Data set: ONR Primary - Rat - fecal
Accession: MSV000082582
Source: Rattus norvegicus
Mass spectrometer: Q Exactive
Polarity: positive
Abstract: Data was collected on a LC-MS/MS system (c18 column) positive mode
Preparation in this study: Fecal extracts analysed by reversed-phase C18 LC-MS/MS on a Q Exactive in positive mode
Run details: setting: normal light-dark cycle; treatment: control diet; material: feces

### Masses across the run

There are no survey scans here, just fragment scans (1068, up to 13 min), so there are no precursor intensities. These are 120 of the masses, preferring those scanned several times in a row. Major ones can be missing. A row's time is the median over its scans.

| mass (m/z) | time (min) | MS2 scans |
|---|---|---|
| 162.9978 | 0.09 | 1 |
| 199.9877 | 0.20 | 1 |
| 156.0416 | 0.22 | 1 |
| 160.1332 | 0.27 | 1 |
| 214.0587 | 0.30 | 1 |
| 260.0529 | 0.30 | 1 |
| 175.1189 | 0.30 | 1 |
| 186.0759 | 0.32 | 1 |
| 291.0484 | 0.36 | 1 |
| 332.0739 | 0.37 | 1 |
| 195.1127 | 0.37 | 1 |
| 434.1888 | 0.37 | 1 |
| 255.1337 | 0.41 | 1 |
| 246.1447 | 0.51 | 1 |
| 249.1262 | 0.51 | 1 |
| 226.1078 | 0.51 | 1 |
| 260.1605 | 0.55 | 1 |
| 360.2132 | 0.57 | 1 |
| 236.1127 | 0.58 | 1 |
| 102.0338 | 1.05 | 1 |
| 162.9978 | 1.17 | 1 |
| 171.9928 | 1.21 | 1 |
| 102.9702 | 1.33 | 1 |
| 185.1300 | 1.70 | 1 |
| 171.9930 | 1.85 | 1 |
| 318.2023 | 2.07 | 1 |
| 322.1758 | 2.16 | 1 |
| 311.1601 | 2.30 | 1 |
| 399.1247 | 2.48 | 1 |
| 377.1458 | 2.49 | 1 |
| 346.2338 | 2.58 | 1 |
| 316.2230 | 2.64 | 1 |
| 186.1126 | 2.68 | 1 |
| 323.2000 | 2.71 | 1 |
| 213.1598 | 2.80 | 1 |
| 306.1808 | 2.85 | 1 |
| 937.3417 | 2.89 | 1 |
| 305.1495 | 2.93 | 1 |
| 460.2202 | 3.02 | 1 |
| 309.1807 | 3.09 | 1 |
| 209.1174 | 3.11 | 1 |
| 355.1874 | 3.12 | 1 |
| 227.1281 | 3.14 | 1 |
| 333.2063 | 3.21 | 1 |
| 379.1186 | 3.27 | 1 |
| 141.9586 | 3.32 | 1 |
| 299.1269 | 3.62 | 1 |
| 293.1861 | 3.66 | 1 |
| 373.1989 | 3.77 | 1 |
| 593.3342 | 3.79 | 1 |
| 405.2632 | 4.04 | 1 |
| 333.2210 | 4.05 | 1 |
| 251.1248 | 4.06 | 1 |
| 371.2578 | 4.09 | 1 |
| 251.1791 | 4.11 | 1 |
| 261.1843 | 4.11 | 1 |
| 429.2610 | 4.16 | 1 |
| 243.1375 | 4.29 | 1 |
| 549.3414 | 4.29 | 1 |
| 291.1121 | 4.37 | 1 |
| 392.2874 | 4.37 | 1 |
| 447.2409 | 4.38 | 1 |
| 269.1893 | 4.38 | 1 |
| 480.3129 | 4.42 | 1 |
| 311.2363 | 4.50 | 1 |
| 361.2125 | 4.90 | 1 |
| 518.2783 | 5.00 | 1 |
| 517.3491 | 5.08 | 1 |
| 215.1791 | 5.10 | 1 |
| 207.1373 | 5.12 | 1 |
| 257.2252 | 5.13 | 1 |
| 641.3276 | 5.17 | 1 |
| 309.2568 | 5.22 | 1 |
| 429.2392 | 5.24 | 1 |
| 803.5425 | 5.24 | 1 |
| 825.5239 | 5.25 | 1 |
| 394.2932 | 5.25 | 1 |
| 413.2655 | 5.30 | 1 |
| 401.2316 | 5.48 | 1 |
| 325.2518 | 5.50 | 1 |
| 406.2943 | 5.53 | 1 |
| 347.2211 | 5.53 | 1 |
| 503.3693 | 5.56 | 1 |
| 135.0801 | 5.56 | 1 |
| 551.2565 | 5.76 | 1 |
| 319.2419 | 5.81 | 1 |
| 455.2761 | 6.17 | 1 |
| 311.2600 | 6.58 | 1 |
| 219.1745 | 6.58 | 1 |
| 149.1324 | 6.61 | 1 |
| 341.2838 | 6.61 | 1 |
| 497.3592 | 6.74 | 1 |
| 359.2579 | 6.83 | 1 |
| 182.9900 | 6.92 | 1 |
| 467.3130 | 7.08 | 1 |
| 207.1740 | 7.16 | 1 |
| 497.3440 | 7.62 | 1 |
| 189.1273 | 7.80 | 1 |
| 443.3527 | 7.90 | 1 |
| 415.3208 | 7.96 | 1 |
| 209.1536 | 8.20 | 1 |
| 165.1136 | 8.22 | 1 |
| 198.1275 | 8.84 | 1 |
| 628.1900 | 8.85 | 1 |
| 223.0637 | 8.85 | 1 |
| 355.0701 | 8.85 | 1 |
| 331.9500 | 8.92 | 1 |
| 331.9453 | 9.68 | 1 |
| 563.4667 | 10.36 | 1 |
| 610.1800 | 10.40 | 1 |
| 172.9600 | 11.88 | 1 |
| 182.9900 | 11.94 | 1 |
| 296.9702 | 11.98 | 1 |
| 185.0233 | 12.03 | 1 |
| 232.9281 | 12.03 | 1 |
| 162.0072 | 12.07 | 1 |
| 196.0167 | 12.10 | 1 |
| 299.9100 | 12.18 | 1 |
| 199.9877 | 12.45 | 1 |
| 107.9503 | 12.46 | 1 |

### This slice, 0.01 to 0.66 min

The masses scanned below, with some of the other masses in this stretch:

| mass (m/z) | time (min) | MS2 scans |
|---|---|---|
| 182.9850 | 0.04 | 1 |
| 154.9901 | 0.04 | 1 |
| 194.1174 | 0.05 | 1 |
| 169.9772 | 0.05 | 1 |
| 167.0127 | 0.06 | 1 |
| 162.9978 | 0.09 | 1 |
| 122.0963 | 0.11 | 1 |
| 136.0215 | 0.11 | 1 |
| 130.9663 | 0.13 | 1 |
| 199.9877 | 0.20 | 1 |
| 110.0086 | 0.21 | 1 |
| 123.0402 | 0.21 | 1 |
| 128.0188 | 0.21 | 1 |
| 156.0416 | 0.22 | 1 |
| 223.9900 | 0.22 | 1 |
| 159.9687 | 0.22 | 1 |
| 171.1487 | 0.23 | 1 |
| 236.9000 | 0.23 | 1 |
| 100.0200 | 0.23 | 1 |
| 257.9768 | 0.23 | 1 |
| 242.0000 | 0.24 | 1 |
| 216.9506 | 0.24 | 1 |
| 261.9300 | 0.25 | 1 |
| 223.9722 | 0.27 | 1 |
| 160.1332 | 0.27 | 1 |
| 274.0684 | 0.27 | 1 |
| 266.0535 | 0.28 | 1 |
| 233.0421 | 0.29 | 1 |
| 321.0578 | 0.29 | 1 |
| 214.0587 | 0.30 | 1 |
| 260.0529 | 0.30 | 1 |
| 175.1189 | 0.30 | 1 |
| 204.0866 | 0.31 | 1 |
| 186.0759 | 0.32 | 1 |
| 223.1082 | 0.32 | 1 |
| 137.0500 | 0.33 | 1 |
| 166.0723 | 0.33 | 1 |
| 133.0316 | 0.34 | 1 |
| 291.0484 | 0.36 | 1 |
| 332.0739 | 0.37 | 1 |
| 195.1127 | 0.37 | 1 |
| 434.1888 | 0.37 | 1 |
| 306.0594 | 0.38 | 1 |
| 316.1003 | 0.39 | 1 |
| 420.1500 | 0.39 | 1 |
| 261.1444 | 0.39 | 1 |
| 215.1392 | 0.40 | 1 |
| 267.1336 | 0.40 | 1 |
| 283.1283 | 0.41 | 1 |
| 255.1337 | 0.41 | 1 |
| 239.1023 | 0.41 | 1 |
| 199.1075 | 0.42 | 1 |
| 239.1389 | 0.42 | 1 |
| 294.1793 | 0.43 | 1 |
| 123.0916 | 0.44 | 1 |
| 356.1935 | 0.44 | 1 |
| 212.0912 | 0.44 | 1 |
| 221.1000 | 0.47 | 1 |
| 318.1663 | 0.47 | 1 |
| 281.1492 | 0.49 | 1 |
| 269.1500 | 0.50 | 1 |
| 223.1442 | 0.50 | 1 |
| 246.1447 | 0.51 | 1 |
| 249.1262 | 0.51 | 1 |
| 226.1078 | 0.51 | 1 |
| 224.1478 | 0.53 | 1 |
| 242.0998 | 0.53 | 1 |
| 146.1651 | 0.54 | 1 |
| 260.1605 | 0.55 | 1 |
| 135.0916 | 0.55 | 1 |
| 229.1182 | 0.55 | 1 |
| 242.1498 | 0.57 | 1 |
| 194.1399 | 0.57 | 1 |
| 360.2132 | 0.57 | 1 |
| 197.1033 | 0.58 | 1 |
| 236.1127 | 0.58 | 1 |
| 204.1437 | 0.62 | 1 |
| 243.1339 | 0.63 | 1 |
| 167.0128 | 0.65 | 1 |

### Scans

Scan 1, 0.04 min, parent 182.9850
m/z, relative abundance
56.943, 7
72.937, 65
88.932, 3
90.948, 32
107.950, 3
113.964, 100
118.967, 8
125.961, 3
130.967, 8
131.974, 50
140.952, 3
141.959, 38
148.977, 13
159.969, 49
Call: Reads as inorganic or metal-containing ion.

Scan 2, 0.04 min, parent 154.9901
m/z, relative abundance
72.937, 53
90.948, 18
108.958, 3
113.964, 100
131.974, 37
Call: Reads as inorganic or metal-containing ion.

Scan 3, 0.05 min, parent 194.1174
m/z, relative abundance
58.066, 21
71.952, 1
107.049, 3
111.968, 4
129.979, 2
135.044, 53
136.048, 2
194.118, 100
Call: Tentatively (4-carboxyphenyl)methyl-trimethylazanium, C[N+](C)(C)Cc1ccc(C(=O)O)cc1 or a related isomer (C11H16NO2, [M]+).
Peak formulas, by exact mass:
58.066: C3H8N+
107.049: C7H7O+
135.044: C8H7O2+
194.118: precursor
Ranked candidates for C11H16NO2 [M]+:
(4-carboxyphenyl)methyl-trimethylazanium, C[N+](C)(C)Cc1ccc(C(=O)O)cc1 (48%)
(3-carboxyphenyl)methyl-trimethylazanium, C[N+](C)(C)Cc1cccc(C(=O)O)c1 (6%)
something else (46%)

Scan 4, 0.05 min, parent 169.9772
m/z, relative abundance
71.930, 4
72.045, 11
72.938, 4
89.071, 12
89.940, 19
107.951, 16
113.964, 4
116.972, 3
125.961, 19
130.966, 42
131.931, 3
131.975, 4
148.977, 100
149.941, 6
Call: Reads as inorganic or metal-containing ion.

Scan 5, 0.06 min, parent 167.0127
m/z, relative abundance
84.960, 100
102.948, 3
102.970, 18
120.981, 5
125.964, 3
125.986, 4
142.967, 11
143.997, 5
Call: Reads as inorganic or metal-containing ion.

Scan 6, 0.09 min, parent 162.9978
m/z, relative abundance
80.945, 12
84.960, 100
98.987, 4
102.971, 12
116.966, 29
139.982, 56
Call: Reads as inorganic or metal-containing ion. This scan alone may not settle the call.

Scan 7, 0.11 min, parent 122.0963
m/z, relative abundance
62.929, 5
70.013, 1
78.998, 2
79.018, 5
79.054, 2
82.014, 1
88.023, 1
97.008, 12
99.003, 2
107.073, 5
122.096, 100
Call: Ion formula probably C8H12N+.

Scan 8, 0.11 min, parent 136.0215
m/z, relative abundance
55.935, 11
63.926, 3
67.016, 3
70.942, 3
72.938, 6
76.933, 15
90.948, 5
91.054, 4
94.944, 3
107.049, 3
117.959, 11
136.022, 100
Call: Reads as inorganic or metal-containing ion.

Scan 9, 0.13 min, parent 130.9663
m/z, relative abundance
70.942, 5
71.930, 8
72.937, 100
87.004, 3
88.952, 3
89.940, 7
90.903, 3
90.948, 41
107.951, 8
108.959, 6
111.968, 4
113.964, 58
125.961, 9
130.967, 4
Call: Reads as inorganic or metal-containing ion.

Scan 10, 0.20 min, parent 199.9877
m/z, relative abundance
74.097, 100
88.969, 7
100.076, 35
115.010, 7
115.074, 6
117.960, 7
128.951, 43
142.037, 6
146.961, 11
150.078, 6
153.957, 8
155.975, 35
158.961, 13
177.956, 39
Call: Reads as inorganic or metal-containing ion.

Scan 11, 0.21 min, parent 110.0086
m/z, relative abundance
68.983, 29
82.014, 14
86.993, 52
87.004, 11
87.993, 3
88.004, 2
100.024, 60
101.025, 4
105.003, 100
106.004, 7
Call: Reads as magnesium adduct ion (MgC3H4NO2+).

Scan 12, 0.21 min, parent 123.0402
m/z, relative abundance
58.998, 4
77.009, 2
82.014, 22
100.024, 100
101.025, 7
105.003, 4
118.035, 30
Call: Reads as magnesium adduct ion (MgC4H7N2O+).

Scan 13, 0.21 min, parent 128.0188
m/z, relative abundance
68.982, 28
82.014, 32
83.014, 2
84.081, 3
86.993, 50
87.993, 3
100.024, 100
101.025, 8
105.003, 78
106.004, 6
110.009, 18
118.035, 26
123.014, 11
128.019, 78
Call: Reads as magnesium adduct ion (MgC3H6NO3+).

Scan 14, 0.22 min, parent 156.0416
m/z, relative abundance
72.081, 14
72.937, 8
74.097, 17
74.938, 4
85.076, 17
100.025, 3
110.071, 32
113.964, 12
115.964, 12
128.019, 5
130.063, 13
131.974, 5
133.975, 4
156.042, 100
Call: Reads as inorganic or metal-containing ion. This scan alone may not settle the call.

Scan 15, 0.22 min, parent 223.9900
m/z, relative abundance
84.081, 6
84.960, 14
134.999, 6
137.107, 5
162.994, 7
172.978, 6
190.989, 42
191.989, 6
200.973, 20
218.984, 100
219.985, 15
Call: Reads as metal adduct ion.

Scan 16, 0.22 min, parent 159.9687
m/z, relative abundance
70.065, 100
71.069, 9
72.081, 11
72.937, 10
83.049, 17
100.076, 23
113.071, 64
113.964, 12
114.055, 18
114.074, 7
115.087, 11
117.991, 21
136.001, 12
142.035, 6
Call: Reads as inorganic or metal-containing ion. This scan alone may not settle the call.

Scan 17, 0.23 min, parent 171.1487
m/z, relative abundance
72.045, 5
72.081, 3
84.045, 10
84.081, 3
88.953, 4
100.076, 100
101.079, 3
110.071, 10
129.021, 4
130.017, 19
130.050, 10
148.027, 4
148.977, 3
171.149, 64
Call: The ion is C9H19N2O+. This scan alone may not settle the call.
Peak formulas, by exact mass:
72.045: C3H6NO+
84.045: C4H6NO+
100.076: C5H10NO+
171.149: precursor

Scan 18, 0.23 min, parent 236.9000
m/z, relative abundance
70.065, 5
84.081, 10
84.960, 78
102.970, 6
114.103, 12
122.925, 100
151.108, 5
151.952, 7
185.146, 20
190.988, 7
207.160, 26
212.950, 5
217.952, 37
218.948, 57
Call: Reads as inorganic or metal-containing ion.

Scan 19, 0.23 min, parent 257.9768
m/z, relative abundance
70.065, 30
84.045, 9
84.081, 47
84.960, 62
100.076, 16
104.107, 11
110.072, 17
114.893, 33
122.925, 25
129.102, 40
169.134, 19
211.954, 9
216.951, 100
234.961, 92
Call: No formula scored well. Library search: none.

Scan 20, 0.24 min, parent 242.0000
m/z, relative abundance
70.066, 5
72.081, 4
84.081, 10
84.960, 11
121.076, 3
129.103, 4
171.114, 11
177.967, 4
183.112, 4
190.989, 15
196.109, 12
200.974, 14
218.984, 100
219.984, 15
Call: Reads as inorganic or metal-containing ion.

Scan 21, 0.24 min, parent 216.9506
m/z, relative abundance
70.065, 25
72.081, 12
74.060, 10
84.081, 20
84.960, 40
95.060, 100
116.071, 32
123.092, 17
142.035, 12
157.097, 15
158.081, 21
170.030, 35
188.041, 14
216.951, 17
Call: Reads as inorganic or metal-containing ion. This scan alone may not settle the call.

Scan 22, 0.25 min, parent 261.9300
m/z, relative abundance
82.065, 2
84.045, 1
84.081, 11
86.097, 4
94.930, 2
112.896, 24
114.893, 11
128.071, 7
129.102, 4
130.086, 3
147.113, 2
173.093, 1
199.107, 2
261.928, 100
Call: No formula scored well. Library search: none.

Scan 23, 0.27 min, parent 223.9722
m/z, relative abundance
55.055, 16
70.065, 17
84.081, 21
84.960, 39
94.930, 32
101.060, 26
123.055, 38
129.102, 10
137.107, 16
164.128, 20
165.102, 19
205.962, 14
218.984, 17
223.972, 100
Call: Precursor loses H2O to 205.962, C5H7NO3 to 94.930. No formula scored well. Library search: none.

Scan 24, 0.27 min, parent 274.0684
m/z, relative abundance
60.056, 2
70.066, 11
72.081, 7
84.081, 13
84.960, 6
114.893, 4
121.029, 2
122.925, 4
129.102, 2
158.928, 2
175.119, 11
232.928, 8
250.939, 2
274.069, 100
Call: Ion formula probably C12H13NNaO5+. Another ion of the same compound would help confirm this.

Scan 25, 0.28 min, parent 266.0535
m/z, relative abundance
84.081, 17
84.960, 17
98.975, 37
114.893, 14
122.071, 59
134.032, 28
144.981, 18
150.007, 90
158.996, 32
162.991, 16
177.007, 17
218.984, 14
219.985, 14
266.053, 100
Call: C9H13KN3O4+; most likely C9H13N3O4 as [M+K]+. No structure assigned.
Peak formulas, by exact mass:
84.081: C5H10N+
122.071: C6H8N3+
150.007: C4H5KN3O+
158.996: C6H4KN2O+
162.991: C5H4KN2O2+
177.007: C6H6KN2O2+
266.053: precursor
Ranked candidates for C9H13N3O4 [M+K]+:
Deoxycytidine, N=c1ccn(C2CC(O)C(CO)O2)c(O)n1 (27%)
something else (73%)

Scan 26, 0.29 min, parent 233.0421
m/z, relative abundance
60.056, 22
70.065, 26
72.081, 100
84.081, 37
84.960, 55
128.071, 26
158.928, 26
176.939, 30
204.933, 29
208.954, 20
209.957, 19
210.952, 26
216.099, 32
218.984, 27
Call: Fragments with one fitting formula: 128.071 C6H10NO2+, 84.081 C5H10N+, 72.081 C4H10N+, 70.065 C4H8N+. Commonly read as 84.081 (lysine or pipecolate immonium), 70.065 (proline immonium), though other structures fit. No formula scored well. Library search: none.

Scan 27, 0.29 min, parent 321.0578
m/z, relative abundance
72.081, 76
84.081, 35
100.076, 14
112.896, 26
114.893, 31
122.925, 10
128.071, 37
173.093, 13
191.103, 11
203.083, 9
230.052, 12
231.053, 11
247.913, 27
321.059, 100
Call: Fragments with one fitting formula: 128.071 C6H10NO2+, 84.081 C5H10N+, 72.081 C4H10N+. Commonly read as 84.081 (lysine or pipecolate immonium), though other structures fit. No formula scored well. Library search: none.

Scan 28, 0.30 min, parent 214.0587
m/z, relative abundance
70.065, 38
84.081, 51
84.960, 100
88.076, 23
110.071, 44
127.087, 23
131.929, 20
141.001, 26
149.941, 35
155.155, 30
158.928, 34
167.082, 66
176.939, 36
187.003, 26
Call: Ion formula probably C6H13KN3O3+. Another ion of the same compound would help confirm this. Some main peaks are unassigned, so the spectrum may be mixed.

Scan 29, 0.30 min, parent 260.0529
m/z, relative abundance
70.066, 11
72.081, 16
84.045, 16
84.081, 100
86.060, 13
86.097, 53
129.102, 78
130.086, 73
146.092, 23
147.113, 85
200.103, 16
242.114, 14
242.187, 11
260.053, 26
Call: Ion formula probably C11H11NNaO5+. Another ion of the same compound would help confirm this. Some main peaks are unassigned, so the spectrum may be mixed.

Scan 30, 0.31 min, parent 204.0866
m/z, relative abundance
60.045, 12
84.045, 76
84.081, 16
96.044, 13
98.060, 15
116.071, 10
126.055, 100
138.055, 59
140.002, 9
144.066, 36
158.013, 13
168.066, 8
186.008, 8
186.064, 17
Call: Likely N-acetylglucosamine, CC(=O)NC1C(O)OC(CO)C(O)C1O or a close isomer (C8H15NO6, [M+H-H2O]+). Class: Organooxygen compounds.
Peak formulas, by exact mass:
60.045: C2H6NO+
84.045: C4H6NO+
84.081: C5H10N+
96.044: C5H6NO+
98.060: C5H8NO+
116.071: C5H10NO2+
126.055: C6H8NO2+
138.055: C7H8NO2+
144.066: C6H10NO3+
168.066: C8H10NO3+
Ranked candidates for C8H15NO6 [M+H-H2O]+:
N-acetylglucosamine, CC(=O)NC1C(O)OC(CO)C(O)C1O (44%)
N-Acetyl-D-Mannosamine, CC(=O)NC(C=O)C(O)C(O)C(O)CO (5%)
something else (51%)

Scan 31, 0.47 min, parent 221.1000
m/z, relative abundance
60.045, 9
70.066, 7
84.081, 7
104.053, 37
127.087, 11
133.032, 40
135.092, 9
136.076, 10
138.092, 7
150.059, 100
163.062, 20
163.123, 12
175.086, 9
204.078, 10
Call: Fragments with one fitting formula: 127.087 C6H11N2O+, 84.081 C5H10N+, 70.066 C4H8N+, 60.045 C2H6NO+. No formula scored well. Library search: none.

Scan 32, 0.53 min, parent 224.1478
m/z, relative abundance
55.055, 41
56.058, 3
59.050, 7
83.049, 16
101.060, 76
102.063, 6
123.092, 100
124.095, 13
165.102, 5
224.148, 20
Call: Ion formula probably C12H19N2O2+. The selected precursor is its M+1 isotope peak.

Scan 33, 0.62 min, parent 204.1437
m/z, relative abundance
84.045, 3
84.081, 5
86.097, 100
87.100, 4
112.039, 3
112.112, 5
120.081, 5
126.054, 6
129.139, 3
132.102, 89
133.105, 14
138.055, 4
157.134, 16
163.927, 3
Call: Fragments with one fitting formula: 86.097 C5H12N+. Commonly read as 86.097 (leucine or isoleucine immonium), though other structures fit. No formula scored well. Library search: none.

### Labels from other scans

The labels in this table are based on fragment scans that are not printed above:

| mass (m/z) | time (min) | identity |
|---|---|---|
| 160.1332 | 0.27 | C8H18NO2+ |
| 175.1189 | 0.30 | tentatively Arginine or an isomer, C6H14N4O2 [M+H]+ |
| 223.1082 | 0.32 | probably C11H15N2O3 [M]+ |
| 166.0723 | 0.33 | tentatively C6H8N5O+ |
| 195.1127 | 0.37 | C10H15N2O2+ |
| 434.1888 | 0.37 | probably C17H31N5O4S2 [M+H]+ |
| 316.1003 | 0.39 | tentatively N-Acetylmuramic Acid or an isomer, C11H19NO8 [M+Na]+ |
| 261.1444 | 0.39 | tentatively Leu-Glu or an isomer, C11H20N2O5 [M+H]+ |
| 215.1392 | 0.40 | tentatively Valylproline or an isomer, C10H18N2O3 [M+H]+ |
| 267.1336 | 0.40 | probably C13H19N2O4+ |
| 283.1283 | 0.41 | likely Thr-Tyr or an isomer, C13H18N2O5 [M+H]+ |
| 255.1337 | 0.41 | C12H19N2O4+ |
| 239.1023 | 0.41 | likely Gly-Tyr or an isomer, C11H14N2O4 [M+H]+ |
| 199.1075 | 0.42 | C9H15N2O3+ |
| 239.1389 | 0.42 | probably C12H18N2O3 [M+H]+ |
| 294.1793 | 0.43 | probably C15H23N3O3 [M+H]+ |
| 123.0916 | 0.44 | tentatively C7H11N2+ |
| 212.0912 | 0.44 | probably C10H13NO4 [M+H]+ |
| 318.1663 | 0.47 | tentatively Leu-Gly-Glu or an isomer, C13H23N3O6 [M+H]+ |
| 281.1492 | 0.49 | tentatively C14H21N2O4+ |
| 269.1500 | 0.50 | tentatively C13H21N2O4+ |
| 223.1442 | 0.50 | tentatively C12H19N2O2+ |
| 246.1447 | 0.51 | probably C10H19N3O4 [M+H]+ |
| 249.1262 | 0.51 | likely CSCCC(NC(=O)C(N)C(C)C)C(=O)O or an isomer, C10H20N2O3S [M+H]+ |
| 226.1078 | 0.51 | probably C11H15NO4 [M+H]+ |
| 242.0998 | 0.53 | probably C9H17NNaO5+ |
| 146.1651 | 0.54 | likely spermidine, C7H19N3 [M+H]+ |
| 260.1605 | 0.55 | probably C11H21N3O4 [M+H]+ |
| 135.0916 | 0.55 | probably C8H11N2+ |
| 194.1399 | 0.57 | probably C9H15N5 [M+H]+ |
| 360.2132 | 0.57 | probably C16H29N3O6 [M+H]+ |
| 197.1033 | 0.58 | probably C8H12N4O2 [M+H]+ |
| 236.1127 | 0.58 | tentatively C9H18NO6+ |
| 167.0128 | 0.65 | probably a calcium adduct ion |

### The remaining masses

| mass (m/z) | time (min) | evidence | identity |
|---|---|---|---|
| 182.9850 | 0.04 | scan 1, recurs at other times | probably an inorganic or metal-containing ion (perhaps background, or a peak's tail) |
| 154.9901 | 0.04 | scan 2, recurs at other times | probably an inorganic or metal-containing ion (perhaps background, or a peak's tail) |
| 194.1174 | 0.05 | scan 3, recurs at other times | tentatively (4-carboxyphenyl)methyl-trimethylazanium or an isomer, C11H16NO2 [M]+, usually a lab contaminant (perhaps background, or a peak's tail) |
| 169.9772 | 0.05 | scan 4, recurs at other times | probably an inorganic or metal-containing ion (perhaps background, or a peak's tail) |
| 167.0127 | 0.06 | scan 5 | probably an inorganic or metal-containing ion |
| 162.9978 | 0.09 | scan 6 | probably an inorganic or metal-containing ion |
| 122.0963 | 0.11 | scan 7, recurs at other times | tentatively C8H12N+ (perhaps background, or a peak's tail) |
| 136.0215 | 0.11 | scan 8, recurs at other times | probably an inorganic or metal-containing ion (perhaps background, or a peak's tail) |
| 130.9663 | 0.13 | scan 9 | probably an inorganic or metal-containing ion |
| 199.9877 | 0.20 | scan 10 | probably an inorganic or metal-containing ion |
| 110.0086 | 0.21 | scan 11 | probably a magnesium adduct ion |
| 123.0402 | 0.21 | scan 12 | probably a magnesium adduct ion |
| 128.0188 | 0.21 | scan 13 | probably a magnesium adduct ion |
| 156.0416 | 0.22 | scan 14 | probably an inorganic or metal-containing ion |
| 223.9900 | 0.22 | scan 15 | probably a metal adduct ion |
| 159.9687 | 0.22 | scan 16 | probably an inorganic or metal-containing ion |
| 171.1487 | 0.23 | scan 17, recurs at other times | probably C9H19N2O+ (perhaps background, or a peak's tail) |
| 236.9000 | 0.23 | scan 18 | probably an inorganic or metal-containing ion |
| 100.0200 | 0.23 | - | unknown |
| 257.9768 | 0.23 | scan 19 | unknown |
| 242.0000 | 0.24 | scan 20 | probably an inorganic or metal-containing ion |
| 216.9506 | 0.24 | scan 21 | probably an inorganic or metal-containing ion |
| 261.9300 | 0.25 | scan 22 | unknown |
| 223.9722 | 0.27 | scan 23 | unknown |
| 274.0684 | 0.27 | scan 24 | tentatively C12H13NNaO5+ |
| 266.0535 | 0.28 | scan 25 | probably C9H13N3O4 [M+K]+ |
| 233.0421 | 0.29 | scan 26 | unknown |
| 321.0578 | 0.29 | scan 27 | unknown |
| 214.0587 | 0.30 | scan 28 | tentatively C6H13KN3O3+ (the spectrum may be mixed) |
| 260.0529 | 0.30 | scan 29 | tentatively C11H11NNaO5+ (the spectrum may be mixed) |
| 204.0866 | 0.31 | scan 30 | likely N-acetylglucosamine or an isomer, C8H15NO6 [M+H-H2O]+ |
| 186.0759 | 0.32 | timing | probably [M+H-2H2O]+ of the molecule that gives 204.0866 (likely N-acetylglucosamine or an isomer) |
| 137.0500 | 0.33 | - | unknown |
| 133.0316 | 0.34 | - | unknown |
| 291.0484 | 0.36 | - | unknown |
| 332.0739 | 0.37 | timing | probably [M+K]+ of the molecule that gives 316.1003 (tentatively N-Acetylmuramic Acid or an isomer) |
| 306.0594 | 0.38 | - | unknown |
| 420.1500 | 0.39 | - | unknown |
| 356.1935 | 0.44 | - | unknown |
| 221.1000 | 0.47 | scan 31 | unknown |
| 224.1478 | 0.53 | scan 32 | perhaps an isotope peak of C12H19N2O2+ |
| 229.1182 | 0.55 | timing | probably [M+H-NH3]+ of the molecule that gives 246.1447 (C10H19N3O4) |
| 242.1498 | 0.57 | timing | probably [M+H-H2O]+ of the molecule that gives 260.1605 (C11H21N3O4) |
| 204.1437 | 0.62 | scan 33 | unknown |
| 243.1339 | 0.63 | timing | probably [M+H-NH3]+ of the molecule that gives 260.1605 (C11H21N3O4) |

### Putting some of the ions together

- At 0.31 min, 2 masses probably come from one molecule, likely N-acetylglucosamine or an isomer (C8H15NO6): 204.0866 [M+H-H2O]+ and 186.0759 [M+H-2H2O]+.
- At 0.39 min, 2 masses probably come from one molecule, tentatively N-Acetylmuramic Acid or an isomer (C11H19NO8): 316.1003 [M+Na]+ and 332.0739 [M+K]+.
- At 0.51 min, 2 masses probably come from one molecule, C10H19N3O4: 246.1447 [M+H]+ and 229.1182 [M+H-NH3]+.
- At 0.55 min, 3 masses probably come from one molecule, C11H21N3O4: 260.1605 [M+H]+, 242.1498 [M+H-H2O]+ and 243.1339 [M+H-NH3]+.